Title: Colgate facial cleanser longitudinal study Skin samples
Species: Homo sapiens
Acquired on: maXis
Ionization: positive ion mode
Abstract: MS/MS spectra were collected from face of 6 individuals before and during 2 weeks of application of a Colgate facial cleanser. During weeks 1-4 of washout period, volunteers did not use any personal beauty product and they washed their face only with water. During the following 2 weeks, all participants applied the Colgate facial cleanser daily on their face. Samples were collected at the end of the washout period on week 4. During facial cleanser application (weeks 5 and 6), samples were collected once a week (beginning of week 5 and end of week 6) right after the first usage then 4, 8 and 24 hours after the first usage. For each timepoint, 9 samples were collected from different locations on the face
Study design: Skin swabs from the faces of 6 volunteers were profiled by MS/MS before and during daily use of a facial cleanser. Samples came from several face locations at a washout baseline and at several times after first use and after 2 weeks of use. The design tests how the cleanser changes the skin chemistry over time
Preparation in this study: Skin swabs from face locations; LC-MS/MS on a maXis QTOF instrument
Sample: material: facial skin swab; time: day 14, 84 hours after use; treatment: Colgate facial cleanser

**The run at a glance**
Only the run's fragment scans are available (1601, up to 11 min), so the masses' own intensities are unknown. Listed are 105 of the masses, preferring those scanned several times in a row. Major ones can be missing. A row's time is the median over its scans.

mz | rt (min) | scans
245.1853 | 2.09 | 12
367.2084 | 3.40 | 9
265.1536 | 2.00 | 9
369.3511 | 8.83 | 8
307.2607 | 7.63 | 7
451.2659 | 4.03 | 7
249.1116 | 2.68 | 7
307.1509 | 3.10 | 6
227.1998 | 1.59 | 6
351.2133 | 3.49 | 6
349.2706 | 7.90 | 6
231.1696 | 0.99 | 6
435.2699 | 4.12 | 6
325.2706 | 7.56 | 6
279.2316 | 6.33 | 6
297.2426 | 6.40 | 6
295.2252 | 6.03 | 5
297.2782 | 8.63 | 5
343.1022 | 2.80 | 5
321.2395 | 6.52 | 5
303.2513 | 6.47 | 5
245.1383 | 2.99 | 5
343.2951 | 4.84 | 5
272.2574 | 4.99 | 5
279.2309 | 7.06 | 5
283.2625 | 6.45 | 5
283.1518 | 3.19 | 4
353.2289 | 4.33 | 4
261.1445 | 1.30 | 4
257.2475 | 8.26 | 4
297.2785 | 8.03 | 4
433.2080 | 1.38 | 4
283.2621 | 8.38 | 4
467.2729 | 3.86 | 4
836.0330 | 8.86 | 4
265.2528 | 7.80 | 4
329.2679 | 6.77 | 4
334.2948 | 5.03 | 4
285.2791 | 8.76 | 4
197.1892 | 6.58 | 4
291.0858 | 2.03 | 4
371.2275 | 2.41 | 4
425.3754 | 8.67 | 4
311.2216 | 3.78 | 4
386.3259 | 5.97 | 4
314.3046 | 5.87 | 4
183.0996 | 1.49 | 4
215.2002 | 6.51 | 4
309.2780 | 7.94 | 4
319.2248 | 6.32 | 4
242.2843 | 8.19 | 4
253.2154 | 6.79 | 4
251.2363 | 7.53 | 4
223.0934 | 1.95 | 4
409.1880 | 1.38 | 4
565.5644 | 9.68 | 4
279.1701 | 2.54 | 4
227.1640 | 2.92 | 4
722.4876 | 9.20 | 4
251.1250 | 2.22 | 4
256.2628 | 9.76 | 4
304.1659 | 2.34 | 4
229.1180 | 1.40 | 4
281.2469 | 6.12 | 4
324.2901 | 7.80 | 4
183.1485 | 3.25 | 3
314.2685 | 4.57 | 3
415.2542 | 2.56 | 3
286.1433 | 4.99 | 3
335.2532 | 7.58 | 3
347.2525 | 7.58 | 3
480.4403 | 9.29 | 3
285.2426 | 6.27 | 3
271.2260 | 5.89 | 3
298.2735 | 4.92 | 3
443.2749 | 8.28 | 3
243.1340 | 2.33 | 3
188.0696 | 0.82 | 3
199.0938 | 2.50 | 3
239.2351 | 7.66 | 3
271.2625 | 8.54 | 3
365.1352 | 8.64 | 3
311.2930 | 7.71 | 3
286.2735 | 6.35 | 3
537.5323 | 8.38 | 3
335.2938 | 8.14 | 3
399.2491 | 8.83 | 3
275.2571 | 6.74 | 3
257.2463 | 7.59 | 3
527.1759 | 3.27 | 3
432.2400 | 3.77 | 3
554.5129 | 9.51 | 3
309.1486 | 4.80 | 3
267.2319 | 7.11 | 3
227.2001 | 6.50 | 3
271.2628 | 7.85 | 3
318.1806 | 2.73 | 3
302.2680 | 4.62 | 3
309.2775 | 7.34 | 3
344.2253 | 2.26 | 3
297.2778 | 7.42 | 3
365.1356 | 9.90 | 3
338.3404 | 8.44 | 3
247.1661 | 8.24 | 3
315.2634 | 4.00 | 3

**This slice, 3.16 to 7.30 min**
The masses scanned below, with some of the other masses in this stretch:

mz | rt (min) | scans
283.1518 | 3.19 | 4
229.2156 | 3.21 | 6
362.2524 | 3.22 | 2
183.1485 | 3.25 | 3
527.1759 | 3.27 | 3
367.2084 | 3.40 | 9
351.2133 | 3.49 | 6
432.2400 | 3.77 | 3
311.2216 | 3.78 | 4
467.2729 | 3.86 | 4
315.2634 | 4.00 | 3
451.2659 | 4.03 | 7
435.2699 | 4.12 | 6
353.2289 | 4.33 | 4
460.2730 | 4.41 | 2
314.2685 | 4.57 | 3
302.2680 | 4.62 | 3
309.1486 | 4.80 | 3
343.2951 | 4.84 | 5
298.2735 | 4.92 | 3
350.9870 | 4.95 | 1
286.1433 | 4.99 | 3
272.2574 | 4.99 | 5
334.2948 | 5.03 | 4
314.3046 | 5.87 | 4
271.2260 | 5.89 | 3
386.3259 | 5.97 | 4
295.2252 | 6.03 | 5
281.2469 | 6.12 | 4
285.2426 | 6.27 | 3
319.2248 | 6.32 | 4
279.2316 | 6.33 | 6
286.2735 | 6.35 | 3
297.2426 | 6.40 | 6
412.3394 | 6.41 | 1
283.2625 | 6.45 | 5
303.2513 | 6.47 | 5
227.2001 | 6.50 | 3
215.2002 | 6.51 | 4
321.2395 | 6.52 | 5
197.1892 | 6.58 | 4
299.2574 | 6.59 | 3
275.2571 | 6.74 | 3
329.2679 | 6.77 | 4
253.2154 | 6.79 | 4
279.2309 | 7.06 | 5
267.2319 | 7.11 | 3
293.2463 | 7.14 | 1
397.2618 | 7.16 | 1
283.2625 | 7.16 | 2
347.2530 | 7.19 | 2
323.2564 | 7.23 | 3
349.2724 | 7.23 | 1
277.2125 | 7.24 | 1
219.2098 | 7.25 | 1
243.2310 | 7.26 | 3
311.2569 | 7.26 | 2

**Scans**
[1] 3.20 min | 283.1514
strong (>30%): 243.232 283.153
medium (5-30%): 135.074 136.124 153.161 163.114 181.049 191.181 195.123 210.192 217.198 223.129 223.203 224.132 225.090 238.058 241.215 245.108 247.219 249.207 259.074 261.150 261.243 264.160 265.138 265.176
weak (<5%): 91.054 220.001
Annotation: Neutral losses: C2H4O2 to 223.129. Ion formula probably C15H23O5+. A better scan would help confirm this. Much of the strong signal is not assigned to this ion.

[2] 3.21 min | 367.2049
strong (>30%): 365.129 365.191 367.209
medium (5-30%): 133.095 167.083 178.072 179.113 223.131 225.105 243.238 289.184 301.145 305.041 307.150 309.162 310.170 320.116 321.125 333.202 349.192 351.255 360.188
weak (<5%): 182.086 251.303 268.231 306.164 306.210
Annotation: Neutral losses: H2O to 349.192. Ion formula probably C16H27N6O4+. A better scan would help confirm this.

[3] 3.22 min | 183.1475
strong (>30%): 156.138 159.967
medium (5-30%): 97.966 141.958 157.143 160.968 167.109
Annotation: Likely formula C10H18N2O ([M+H]+, ion C10H19N2O+). Much of the strong signal is not assigned to this ion.

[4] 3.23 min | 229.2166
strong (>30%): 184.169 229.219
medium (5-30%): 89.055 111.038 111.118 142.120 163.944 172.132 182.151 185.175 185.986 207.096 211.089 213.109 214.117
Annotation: Ion formula probably C14H29O2+. A better scan would help confirm this. Much of the strong signal is not assigned to this ion.

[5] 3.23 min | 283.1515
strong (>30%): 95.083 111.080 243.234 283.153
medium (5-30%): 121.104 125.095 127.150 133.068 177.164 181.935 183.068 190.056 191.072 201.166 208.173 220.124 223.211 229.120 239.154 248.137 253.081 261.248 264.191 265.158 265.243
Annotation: Neutral losses: 3 H2O to 229.120. Ion formula probably C15H23O5+. A better scan would help confirm this. Much of the strong signal is not assigned to this ion.

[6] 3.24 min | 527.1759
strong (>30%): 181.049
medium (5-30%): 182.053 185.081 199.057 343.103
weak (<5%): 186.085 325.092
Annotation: Fragments: 343.103 C15H19O9+, 185.081 C9H13O4+, 181.049 C9H9O4+. Tentatively COc1cc(C(=O)OCC2OC(Oc3cc(OC)c(OC)c(OC)c3)C(O)C(O)C2O)cc(OC)c1O or a related isomer (C24H30O13, [M+H]+). Confidence 0.53. Class: Tannins.
Structure candidates for C24H30O13 [M+H]+, most likely first: COc1cc(C(=O)OCC2OC(Oc3cc(OC)c(OC)c(OC)c3)C(O)C(O)C2O)cc(OC)c1O: 0.12 | COc1cc(OC)c(OC2OC(COC(=O)c3cc(OC)c(O)c(OC)c3)C(O)C(O)C2O)c(OC)c1 (in silico): 0.04 | something else: 0.84

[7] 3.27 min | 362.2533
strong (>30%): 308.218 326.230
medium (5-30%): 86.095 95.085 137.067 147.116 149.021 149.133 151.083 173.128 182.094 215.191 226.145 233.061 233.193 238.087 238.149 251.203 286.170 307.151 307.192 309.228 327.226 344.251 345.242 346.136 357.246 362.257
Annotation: Neutral losses: 2 H2O to 326.230. Likely formula C18H35NO6 ([M+H]+, ion C18H36NO6+). Confidence 0.92. Class: Carboxylic acids and derivatives. A better scan would help confirm this.
Structure candidates for C18H35NO6 [M+H]+, most likely first: O=C(O)CNC(=O)CCCCCCCC(O)C(O)CCCCCCO (in silico): 0.17 | something else: 0.83

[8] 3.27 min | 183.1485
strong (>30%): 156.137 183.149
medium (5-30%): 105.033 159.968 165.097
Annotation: Neutral losses: HCN to 156.137. Ion formula probably C10H19N2O+. Confidence 0.57.

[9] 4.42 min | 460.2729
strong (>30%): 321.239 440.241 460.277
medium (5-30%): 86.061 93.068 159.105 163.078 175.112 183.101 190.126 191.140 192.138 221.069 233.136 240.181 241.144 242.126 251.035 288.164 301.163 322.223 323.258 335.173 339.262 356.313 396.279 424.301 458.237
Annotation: Low-mass fragments fit 86.061 C4H8NO+.

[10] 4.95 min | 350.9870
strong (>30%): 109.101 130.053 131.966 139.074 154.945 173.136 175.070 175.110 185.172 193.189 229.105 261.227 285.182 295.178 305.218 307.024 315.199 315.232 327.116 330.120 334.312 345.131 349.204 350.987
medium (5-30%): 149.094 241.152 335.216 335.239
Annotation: Ion formula probably C10H13KN2NaO4S2+. Another ion of the same compound would help confirm this. Much of the strong signal is not assigned to this ion.

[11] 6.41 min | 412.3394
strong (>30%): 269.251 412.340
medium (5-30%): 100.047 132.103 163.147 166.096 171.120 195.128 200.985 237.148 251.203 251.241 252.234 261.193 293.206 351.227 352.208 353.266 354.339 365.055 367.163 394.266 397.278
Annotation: Neutral losses: C3H9N to 353.266. Ion formula probably C24H46NO4+. A better scan would help confirm this.

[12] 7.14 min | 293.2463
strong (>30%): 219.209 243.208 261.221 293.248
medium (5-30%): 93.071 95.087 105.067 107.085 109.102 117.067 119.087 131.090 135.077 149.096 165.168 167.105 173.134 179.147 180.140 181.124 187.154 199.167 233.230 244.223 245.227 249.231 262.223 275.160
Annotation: Neutral losses: CH4O to 261.221. A weak lead: FA 18:3 methyl ester, C19H32O2, [M+H]+. Confidence 0.58.

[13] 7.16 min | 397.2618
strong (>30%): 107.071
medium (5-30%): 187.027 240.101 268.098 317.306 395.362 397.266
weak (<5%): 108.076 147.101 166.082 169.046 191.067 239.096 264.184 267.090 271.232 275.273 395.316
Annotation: Neutral losses: SO3 to 317.306. Ion formula probably C19H41O6S+. A better scan would help confirm this. Confidence 0.81.
Structure candidates for C19H40O6S [M+H]+, most likely first: CCCCCCCCCCCC(CCS(=O)(=O)O)COCCOCCO: 0.27 | something else: 0.73

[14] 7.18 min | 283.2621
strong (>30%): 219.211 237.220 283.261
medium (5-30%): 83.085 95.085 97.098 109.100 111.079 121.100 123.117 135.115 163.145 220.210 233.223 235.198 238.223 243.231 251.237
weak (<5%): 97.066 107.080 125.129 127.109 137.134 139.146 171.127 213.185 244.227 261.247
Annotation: Neutral losses: CH4O to 251.237, C2H6O to 237.220. Fragments: 243.231 C15H31O2+, 237.220 C16H29O+, 219.211 C16H27+, 109.100 C8H13+. Likely formula C18H34O2 ([M+H]+, ion C18H35O2+). Confidence 0.83.

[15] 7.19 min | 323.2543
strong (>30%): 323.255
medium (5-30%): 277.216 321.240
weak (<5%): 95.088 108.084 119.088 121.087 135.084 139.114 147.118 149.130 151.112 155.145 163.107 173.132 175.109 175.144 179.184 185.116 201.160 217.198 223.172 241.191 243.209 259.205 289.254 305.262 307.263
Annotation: The ion is C18H36NaO3+. Another ion of the same compound would help confirm this.

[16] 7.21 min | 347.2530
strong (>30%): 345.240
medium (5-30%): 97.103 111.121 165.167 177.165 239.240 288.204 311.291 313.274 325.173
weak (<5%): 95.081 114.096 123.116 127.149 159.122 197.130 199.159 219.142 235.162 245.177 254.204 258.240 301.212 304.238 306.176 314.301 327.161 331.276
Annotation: Candidate ion formulas, none certain: C17H35N2O5+, score 0.08.

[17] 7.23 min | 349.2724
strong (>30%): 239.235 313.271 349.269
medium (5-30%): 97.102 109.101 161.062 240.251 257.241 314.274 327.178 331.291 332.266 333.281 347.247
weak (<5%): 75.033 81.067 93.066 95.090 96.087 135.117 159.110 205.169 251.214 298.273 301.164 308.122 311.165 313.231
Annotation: Ion formula probably C20H38NaO3+. Another ion of the same compound would help confirm this.

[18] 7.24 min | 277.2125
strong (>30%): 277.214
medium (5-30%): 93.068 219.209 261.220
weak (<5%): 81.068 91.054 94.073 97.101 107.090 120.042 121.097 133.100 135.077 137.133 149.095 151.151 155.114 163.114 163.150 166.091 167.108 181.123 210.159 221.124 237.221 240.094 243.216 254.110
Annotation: Ion formula probably C16H30NaO2+. A better scan would help confirm this.

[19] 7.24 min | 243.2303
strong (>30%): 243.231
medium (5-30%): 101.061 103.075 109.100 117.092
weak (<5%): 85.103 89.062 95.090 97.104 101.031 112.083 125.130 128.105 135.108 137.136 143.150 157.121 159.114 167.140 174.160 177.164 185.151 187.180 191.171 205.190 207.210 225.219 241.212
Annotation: Neutral losses: H2O to 225.219, 2 H2O to 207.210. Fragment formulas: 225.219 C15H29O+, 207.210 C15H27+, 109.100 C8H13+, 103.075 C5H11O2+. Ion formula probably C15H31O2+.

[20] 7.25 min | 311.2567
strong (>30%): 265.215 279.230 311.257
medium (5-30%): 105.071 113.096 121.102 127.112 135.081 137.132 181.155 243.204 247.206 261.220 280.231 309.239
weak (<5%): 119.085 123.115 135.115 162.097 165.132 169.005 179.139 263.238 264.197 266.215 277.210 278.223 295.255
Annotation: Neutral losses: CH4O to 279.230, C2H6O to 265.215. Likely formula C19H34O3 ([M+H]+, ion C19H35O3+). Confidence 0.81.

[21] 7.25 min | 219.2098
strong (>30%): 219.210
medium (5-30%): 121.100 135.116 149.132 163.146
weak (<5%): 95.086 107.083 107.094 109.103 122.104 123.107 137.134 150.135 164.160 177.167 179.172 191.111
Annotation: The ion is C16H27+. A better scan would help confirm this.

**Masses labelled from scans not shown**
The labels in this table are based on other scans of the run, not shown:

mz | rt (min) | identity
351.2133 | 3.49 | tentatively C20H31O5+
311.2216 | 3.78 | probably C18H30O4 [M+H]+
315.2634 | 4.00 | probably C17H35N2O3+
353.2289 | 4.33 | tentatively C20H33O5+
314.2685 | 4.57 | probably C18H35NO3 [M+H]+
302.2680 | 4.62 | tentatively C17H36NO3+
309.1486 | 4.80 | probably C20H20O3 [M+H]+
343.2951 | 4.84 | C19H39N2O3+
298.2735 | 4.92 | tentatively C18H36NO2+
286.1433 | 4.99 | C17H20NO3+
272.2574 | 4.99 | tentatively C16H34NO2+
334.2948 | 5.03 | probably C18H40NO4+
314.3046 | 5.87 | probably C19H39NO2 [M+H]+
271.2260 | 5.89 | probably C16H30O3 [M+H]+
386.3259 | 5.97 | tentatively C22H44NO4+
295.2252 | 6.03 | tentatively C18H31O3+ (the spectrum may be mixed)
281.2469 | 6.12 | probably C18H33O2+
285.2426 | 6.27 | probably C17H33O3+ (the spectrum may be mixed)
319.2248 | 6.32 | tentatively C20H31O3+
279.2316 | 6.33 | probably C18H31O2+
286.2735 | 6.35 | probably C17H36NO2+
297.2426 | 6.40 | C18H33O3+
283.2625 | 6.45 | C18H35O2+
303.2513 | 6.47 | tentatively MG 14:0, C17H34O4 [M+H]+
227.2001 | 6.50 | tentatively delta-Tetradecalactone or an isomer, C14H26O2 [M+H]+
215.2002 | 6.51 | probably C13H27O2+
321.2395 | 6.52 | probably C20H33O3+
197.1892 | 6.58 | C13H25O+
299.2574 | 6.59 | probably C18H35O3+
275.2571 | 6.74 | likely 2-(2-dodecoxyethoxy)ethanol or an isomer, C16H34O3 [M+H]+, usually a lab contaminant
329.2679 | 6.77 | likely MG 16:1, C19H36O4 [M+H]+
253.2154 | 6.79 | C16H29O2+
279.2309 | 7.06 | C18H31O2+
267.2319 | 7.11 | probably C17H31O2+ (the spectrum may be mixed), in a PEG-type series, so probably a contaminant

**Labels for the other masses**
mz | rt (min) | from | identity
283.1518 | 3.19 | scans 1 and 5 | tentatively C15H23O5+ (the spectrum may be mixed)
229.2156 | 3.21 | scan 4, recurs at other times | tentatively C14H29O2+ (the spectrum may be mixed) (perhaps background, or a peak's tail)
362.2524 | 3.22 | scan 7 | probably C18H35NO6 [M+H]+
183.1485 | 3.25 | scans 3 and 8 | probably C10H18N2O [M+H]+ (the spectrum may be mixed)
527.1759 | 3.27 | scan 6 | tentatively COc1cc(C(=O)OCC2OC(Oc3cc(OC)c(OC)c(OC)c3)C(O)C(O)C2O)cc(OC)c1O or an isomer, C24H30O13 [M+H]+
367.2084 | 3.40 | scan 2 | tentatively C16H27N6O4+
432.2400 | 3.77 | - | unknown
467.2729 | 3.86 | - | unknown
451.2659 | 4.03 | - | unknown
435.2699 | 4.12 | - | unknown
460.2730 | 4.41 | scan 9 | unknown
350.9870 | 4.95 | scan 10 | tentatively C10H13KN2NaO4S2+ (the spectrum may be mixed)
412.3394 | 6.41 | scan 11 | tentatively C24H46NO4+
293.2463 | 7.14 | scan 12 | tentatively FA 18:3 methyl ester, C19H32O2 [M+H]+
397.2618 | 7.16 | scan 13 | tentatively C19H41O6S+
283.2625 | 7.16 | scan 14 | probably C18H34O2 [M+H]+
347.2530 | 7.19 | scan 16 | unknown
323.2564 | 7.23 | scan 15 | probably C18H36NaO3+
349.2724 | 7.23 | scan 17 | tentatively C20H38NaO3+
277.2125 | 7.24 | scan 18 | tentatively C16H30NaO2+
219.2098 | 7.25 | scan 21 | probably C16H27+
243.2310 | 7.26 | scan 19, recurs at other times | tentatively C15H31O2+ (perhaps background, or a peak's tail)
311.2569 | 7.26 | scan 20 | probably C19H34O3 [M+H]+, in a PEG-type series, so probably a contaminant